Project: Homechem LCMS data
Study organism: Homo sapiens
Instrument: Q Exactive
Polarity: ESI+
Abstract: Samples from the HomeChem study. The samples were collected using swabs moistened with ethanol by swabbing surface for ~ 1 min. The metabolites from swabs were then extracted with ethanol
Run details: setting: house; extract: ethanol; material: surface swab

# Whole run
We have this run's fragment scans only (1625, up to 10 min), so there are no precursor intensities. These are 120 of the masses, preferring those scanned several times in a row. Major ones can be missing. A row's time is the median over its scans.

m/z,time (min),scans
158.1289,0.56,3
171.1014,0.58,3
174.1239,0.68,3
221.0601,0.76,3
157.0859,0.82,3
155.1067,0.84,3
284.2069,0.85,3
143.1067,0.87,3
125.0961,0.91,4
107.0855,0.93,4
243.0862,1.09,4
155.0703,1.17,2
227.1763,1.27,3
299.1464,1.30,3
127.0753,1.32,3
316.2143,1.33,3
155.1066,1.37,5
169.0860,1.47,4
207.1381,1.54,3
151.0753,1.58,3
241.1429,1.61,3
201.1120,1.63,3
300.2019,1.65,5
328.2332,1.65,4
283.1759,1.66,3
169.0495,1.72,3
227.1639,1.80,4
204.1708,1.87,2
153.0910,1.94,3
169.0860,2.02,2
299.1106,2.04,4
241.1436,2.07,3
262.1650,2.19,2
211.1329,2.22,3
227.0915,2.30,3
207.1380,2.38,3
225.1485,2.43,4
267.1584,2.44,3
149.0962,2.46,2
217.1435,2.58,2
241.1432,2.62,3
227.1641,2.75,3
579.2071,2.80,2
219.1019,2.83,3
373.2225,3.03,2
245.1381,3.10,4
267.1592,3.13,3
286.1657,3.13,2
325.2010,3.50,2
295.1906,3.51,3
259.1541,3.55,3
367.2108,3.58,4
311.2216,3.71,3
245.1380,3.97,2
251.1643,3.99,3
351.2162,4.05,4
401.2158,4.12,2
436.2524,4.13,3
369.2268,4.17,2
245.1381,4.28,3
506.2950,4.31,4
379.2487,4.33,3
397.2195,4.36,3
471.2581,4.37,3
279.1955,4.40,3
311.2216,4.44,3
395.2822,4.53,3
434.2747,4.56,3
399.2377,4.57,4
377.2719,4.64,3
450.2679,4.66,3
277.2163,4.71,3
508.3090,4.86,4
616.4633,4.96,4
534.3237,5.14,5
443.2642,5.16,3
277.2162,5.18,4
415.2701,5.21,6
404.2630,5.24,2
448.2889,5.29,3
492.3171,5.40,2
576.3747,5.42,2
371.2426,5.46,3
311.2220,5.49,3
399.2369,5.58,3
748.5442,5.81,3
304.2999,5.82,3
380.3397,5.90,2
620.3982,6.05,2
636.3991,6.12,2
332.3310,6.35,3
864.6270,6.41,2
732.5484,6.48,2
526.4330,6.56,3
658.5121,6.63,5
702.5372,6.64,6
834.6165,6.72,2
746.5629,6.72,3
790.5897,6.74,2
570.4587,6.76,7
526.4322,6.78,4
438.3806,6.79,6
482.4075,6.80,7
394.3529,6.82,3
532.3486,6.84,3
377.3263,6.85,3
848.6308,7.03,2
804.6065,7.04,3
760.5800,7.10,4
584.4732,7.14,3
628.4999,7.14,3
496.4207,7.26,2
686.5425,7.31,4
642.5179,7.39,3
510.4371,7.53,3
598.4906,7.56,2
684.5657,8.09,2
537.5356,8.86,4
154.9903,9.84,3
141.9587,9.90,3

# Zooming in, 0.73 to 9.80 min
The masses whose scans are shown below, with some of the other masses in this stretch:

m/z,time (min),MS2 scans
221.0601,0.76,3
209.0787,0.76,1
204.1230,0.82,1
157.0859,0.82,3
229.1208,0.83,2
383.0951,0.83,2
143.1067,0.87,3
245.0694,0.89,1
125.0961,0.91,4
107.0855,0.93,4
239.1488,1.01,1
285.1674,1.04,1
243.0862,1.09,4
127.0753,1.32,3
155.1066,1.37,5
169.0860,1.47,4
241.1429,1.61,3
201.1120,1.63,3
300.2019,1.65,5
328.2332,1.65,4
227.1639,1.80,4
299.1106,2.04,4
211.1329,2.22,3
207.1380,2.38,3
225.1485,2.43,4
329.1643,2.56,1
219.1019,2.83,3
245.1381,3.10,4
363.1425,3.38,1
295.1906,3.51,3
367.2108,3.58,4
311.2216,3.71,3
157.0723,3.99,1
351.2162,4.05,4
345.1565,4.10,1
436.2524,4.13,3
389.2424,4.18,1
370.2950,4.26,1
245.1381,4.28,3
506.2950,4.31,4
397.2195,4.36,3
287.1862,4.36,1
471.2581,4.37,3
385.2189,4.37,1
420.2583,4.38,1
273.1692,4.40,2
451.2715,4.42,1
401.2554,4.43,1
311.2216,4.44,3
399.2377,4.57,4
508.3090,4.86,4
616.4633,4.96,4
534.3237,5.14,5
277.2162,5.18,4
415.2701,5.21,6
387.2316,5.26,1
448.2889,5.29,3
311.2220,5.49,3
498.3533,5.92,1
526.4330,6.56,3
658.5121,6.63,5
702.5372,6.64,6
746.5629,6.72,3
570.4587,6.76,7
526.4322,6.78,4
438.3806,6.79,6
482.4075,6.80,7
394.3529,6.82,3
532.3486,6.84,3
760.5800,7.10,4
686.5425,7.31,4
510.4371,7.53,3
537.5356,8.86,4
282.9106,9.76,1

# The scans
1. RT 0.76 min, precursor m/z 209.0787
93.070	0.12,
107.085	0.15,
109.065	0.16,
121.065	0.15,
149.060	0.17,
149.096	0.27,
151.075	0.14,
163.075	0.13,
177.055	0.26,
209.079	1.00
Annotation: C9H14NaO4+; most likely C9H14O4 as [M+Na]+. No structure assigned. This ion alone may not settle the call.

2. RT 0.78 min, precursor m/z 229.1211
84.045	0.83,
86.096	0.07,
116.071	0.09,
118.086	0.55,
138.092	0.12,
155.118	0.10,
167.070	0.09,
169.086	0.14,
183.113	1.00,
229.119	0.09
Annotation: By mass alone: 86.096 C5H12N+. Formula: undetermined. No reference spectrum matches.

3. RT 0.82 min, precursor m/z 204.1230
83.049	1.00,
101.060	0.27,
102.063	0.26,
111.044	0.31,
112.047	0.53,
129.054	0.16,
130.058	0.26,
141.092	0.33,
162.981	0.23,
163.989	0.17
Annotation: Comes out with scan 1, and together they fit one molecule, C9H14O4, as [M+Na]+ there and [M+NH4]+ here. The ion is then C9H18NO4+.

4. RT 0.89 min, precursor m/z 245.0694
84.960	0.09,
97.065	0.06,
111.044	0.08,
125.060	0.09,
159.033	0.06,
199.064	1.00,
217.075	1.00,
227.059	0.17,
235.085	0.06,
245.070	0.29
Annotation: Reads as metal adduct ion.

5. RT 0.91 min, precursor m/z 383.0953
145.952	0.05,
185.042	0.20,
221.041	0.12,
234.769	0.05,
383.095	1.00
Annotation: C15H20NaO10+; most likely C15H20O10 as [M+Na]+. No structure assigned.

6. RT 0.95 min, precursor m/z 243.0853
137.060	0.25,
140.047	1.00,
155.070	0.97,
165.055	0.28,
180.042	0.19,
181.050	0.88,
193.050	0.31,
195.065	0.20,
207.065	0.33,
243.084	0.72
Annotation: Mass differences fit 2 H2O to 207.065. By mass alone: 155.070 C8H11O3+. Formula: undetermined. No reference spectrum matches. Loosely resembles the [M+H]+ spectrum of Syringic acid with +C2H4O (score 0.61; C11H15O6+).

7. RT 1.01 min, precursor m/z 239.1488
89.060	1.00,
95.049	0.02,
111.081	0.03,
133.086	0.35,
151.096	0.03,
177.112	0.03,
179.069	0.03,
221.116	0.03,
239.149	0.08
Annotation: Fragment formulas: 133.086 C6H13O3+, 89.060 C4H9O2+. Likely pentaethylene glycol, OCCOCCOCCOCCOCCO (C10H22O6, [M+H]+). Class: Organooxygen compounds.
Possible structures for C10H22O6 [M+H]+ (probability): pentaethylene glycol, OCCOCCOCCOCCOCCO: 0.88 | none of these: 0.12

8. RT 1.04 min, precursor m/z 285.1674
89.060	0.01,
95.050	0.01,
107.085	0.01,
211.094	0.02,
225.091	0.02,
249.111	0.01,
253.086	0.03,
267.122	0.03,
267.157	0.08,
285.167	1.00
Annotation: Mass differences fit H2O to 267.157. Tentative composition C13H26NaO5+.

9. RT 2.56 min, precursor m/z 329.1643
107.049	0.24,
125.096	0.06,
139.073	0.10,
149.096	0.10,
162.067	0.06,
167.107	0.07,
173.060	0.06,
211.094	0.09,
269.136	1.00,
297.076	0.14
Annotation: By mass alone: 167.107 C10H15O2+, 149.096 C10H13O+, 107.049 C7H7O+. Formula: undetermined. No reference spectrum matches.

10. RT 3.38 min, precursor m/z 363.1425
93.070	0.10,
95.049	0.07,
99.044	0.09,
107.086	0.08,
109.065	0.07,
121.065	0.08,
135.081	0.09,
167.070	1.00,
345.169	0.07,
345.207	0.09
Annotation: By mass alone: 135.081 C9H11O+, 121.065 C8H9O+, 107.086 C8H11+, 99.044 C5H7O2+, 93.070 C7H9+. Ranked ion formulas (unconfirmed): C19H23O7+ 0.26. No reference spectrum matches.

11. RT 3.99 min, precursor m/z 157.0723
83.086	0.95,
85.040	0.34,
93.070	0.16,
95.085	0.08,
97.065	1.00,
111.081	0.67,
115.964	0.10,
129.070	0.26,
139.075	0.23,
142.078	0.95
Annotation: Tentative composition C5H9N4O2+. This spectrum alone may not be enough to confirm it.

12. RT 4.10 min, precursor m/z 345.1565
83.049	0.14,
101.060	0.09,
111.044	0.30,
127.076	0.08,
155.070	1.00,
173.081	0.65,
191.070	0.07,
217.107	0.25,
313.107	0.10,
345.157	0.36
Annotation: Fragment formulas: 217.107 C10H17O5+, 173.081 C8H13O4+, 155.070 C8H11O3+, 111.044 C6H7O2+, 101.060 C5H9O2+, 83.049 C5H7O+. Tentative composition C16H25O8+.

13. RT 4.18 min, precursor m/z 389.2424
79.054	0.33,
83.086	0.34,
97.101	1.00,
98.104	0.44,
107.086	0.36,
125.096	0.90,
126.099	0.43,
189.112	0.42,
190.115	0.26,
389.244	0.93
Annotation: By mass alone: 107.086 C8H11+, 97.101 C7H13+, 83.086 C6H11+, 79.054 C6H7+. Formula: undetermined. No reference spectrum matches.

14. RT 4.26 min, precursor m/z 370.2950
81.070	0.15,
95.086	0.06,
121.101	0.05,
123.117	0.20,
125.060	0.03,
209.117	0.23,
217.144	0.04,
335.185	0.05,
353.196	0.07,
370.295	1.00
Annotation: Fragment formulas: 123.117 C9H15+, 81.070 C6H9+. Tentative composition C21H40NO4+.

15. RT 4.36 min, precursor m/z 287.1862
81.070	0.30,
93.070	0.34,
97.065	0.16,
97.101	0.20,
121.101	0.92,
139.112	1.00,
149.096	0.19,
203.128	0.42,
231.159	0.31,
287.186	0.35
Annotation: Fragments: 231.159 C12H23O4+, 203.128 C10H19O4+, 139.112 C9H15O+, 121.101 C9H13+, 93.070 C7H9+, 81.070 C6H9+. C15H27O5+; most likely C15H26O5 as [M+H]+. No structure assigned.

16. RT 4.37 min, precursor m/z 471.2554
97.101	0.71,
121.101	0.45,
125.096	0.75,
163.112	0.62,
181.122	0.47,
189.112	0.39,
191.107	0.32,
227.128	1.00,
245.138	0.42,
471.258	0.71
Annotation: By mass alone: 163.112 C11H15O+, 121.101 C9H13+, 97.101 C7H13+. Formula: undetermined. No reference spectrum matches.

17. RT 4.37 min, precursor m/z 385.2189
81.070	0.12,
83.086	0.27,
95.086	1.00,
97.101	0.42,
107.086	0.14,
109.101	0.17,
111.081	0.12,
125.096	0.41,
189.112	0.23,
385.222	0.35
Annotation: By mass alone: 109.101 C8H13+, 107.086 C8H11+, 97.101 C7H13+, 95.086 C7H11+, 83.086 C6H11+. Ranked ion formulas (unconfirmed): C18H34NaO7+ 0.09. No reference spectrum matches.

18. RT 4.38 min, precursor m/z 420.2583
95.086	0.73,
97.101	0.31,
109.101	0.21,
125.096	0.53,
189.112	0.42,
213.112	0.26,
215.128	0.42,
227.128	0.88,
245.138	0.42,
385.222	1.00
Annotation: Mass differences fit H2O + NH3 to 385.222. Assigned ions: 385.222 C20H33O7+, 245.138 C12H21O5+, 227.128 C12H19O4+, 215.128 C11H19O4+, 189.112 C9H17O4+, 95.086 C7H11+. Tentative composition C20H38NO8+.

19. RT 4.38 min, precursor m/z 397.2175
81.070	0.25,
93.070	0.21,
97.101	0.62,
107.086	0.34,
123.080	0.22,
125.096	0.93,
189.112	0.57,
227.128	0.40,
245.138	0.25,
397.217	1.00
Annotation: Ranked ion formulas (unconfirmed): C18H38O5PS+ 0.87. If right, neutral C18H37O5PS, [M+H]+. Assuming C18H38O5PS+: fragment formulas: 123.080 C8H11O+, 107.086 C8H11+, 97.101 C7H13+, 81.070 C6H9+. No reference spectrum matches.

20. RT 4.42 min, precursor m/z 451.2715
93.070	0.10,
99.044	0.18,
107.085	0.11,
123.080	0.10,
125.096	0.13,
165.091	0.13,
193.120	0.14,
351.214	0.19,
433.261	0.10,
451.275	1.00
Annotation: Mass differences fit H2O to 433.261. Tentative composition C21H40NO9+. What was isolated is the M+1 isotope of that ion.

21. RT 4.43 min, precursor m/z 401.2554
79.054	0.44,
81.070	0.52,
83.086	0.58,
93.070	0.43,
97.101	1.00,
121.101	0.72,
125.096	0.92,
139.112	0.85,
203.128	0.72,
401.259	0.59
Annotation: By mass alone: 139.112 C9H15O+, 121.101 C9H13+, 97.101 C7H13+, 83.086 C6H11+, 81.070 C6H9+. Ranked ion formulas (unconfirmed): C22H33N4O3+ 0.25; C20H38N2O4P+ 0.08. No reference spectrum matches. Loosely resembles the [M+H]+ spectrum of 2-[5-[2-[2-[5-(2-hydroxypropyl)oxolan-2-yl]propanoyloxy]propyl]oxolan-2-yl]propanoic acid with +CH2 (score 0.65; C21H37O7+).

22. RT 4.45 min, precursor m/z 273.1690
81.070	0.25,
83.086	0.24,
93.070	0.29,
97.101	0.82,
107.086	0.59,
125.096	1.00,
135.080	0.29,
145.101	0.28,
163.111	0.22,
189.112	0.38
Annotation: Fragments: 189.112 C9H17O4+, 145.101 C11H13+, 135.080 C9H11O+, 107.086 C8H11+, 97.101 C7H13+, 93.070 C7H9+. Tentative composition C14H25O5+.

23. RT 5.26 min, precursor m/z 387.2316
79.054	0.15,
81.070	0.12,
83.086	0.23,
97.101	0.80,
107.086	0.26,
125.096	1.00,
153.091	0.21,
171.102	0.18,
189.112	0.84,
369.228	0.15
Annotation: By mass alone: 171.102 C9H15O3+, 107.086 C8H11+, 97.101 C7H13+, 83.086 C6H11+, 79.054 C6H7+. Formula: undetermined. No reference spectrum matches.

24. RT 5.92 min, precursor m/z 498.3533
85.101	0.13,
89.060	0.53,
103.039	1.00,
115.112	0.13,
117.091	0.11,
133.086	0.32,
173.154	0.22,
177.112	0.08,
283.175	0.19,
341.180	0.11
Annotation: By mass alone: 173.154 C10H21O2+, 133.086 C6H13O3+, 103.039 C4H7O3+, 89.060 C4H9O2+, 85.101 C6H13+. Possible markers: 133.086 (polyethylene glycol unit), 89.060 (polyethylene glycol unit). Ranked ion formulas (unconfirmed): C26H48N3O6+ 0.31. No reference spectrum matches.

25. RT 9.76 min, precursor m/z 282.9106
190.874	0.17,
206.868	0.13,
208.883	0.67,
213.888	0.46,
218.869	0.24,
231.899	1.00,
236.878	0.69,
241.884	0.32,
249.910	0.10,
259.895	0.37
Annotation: Reads as inorganic or metal-containing ion.

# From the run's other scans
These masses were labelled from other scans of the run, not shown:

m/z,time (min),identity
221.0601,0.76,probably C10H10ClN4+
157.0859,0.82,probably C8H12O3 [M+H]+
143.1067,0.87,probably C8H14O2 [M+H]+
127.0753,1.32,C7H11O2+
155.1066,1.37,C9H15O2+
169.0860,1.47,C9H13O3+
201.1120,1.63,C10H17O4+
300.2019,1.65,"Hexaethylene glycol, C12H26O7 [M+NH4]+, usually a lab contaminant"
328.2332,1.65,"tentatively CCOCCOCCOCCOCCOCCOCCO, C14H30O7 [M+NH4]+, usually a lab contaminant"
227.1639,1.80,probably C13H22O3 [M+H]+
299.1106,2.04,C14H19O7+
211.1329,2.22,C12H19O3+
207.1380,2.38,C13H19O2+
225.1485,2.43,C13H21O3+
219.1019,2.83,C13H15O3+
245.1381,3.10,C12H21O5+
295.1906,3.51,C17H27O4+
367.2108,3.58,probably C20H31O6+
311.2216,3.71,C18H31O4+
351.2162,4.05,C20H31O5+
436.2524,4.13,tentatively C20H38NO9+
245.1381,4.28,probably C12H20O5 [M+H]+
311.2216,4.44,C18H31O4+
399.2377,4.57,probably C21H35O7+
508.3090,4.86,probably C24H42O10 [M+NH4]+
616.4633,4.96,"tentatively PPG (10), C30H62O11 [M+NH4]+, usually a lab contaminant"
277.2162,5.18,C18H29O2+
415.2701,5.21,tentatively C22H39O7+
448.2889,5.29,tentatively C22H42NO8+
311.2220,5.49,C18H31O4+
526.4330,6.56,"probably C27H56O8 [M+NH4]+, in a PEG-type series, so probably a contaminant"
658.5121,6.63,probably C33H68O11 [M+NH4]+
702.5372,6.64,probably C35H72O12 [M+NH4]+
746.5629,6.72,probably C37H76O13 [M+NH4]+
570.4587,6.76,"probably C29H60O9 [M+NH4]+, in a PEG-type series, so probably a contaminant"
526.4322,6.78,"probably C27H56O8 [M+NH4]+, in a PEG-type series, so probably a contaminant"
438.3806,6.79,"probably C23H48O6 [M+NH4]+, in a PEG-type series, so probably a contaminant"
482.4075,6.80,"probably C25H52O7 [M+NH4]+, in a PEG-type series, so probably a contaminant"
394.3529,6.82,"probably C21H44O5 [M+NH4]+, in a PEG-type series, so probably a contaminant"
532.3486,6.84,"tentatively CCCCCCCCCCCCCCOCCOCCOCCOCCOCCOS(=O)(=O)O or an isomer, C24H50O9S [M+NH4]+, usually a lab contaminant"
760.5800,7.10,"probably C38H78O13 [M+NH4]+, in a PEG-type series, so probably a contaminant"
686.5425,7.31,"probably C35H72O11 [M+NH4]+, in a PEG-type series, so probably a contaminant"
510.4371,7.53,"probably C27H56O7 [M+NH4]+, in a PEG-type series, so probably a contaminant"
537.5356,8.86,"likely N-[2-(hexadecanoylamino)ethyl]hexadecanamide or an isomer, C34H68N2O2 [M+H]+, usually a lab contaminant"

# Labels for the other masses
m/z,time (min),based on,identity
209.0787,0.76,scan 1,probably C9H14O4 [M+Na]+
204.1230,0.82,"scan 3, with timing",probably [M+NH4]+ of the molecule that gives 209.0787 (C9H14O4)
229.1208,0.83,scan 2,unlabelled
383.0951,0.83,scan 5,probably C15H20O10 [M+Na]+
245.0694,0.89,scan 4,probably a metal adduct ion
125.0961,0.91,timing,probably [M+H-H2O]+ of the molecule that gives 143.1067 (C8H14O2)
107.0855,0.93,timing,probably [M+H-2H2O]+ of the molecule that gives 143.1067 (C8H14O2)
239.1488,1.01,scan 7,"likely pentaethylene glycol, C10H22O6 [M+H]+, usually a lab contaminant"
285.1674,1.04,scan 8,tentatively C13H26NaO5+
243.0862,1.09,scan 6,unlabelled
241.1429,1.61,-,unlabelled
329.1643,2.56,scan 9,unlabelled
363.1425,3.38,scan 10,unlabelled
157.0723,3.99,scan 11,tentatively C5H9N4O2+
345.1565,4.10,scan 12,tentatively C16H25O8+
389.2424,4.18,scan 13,unlabelled
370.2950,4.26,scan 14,tentatively C21H40NO4+
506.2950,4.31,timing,probably [2M+NH4]+ of the molecule that gives 245.1381 (C12H20O5)
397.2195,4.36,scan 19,unlabelled
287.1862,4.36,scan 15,probably C15H26O5 [M+H]+
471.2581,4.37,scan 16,unlabelled
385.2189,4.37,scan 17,unlabelled
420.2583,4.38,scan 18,tentatively C20H38NO8+
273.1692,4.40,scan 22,tentatively C14H25O5+
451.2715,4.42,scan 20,perhaps an isotope peak of C21H40NO9+
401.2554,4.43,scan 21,unlabelled
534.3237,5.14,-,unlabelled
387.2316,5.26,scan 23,unlabelled
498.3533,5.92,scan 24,unlabelled
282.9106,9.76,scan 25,probably an inorganic or metal-containing ion

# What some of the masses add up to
- At 0.76 min, 2 masses probably come from one molecule, C9H14O4: 209.0787 [M+Na]+ and 204.1230 [M+NH4]+.
- At 0.87 min, 3 masses probably come from one molecule, C8H14O2: 143.1067 [M+H]+, 125.0961 [M+H-H2O]+ and 107.0855 [M+H-2H2O]+.
- At 4.28 min, 2 masses probably come from one molecule, C12H20O5: 245.1381 [M+H]+ and 506.2950 [2M+NH4]+.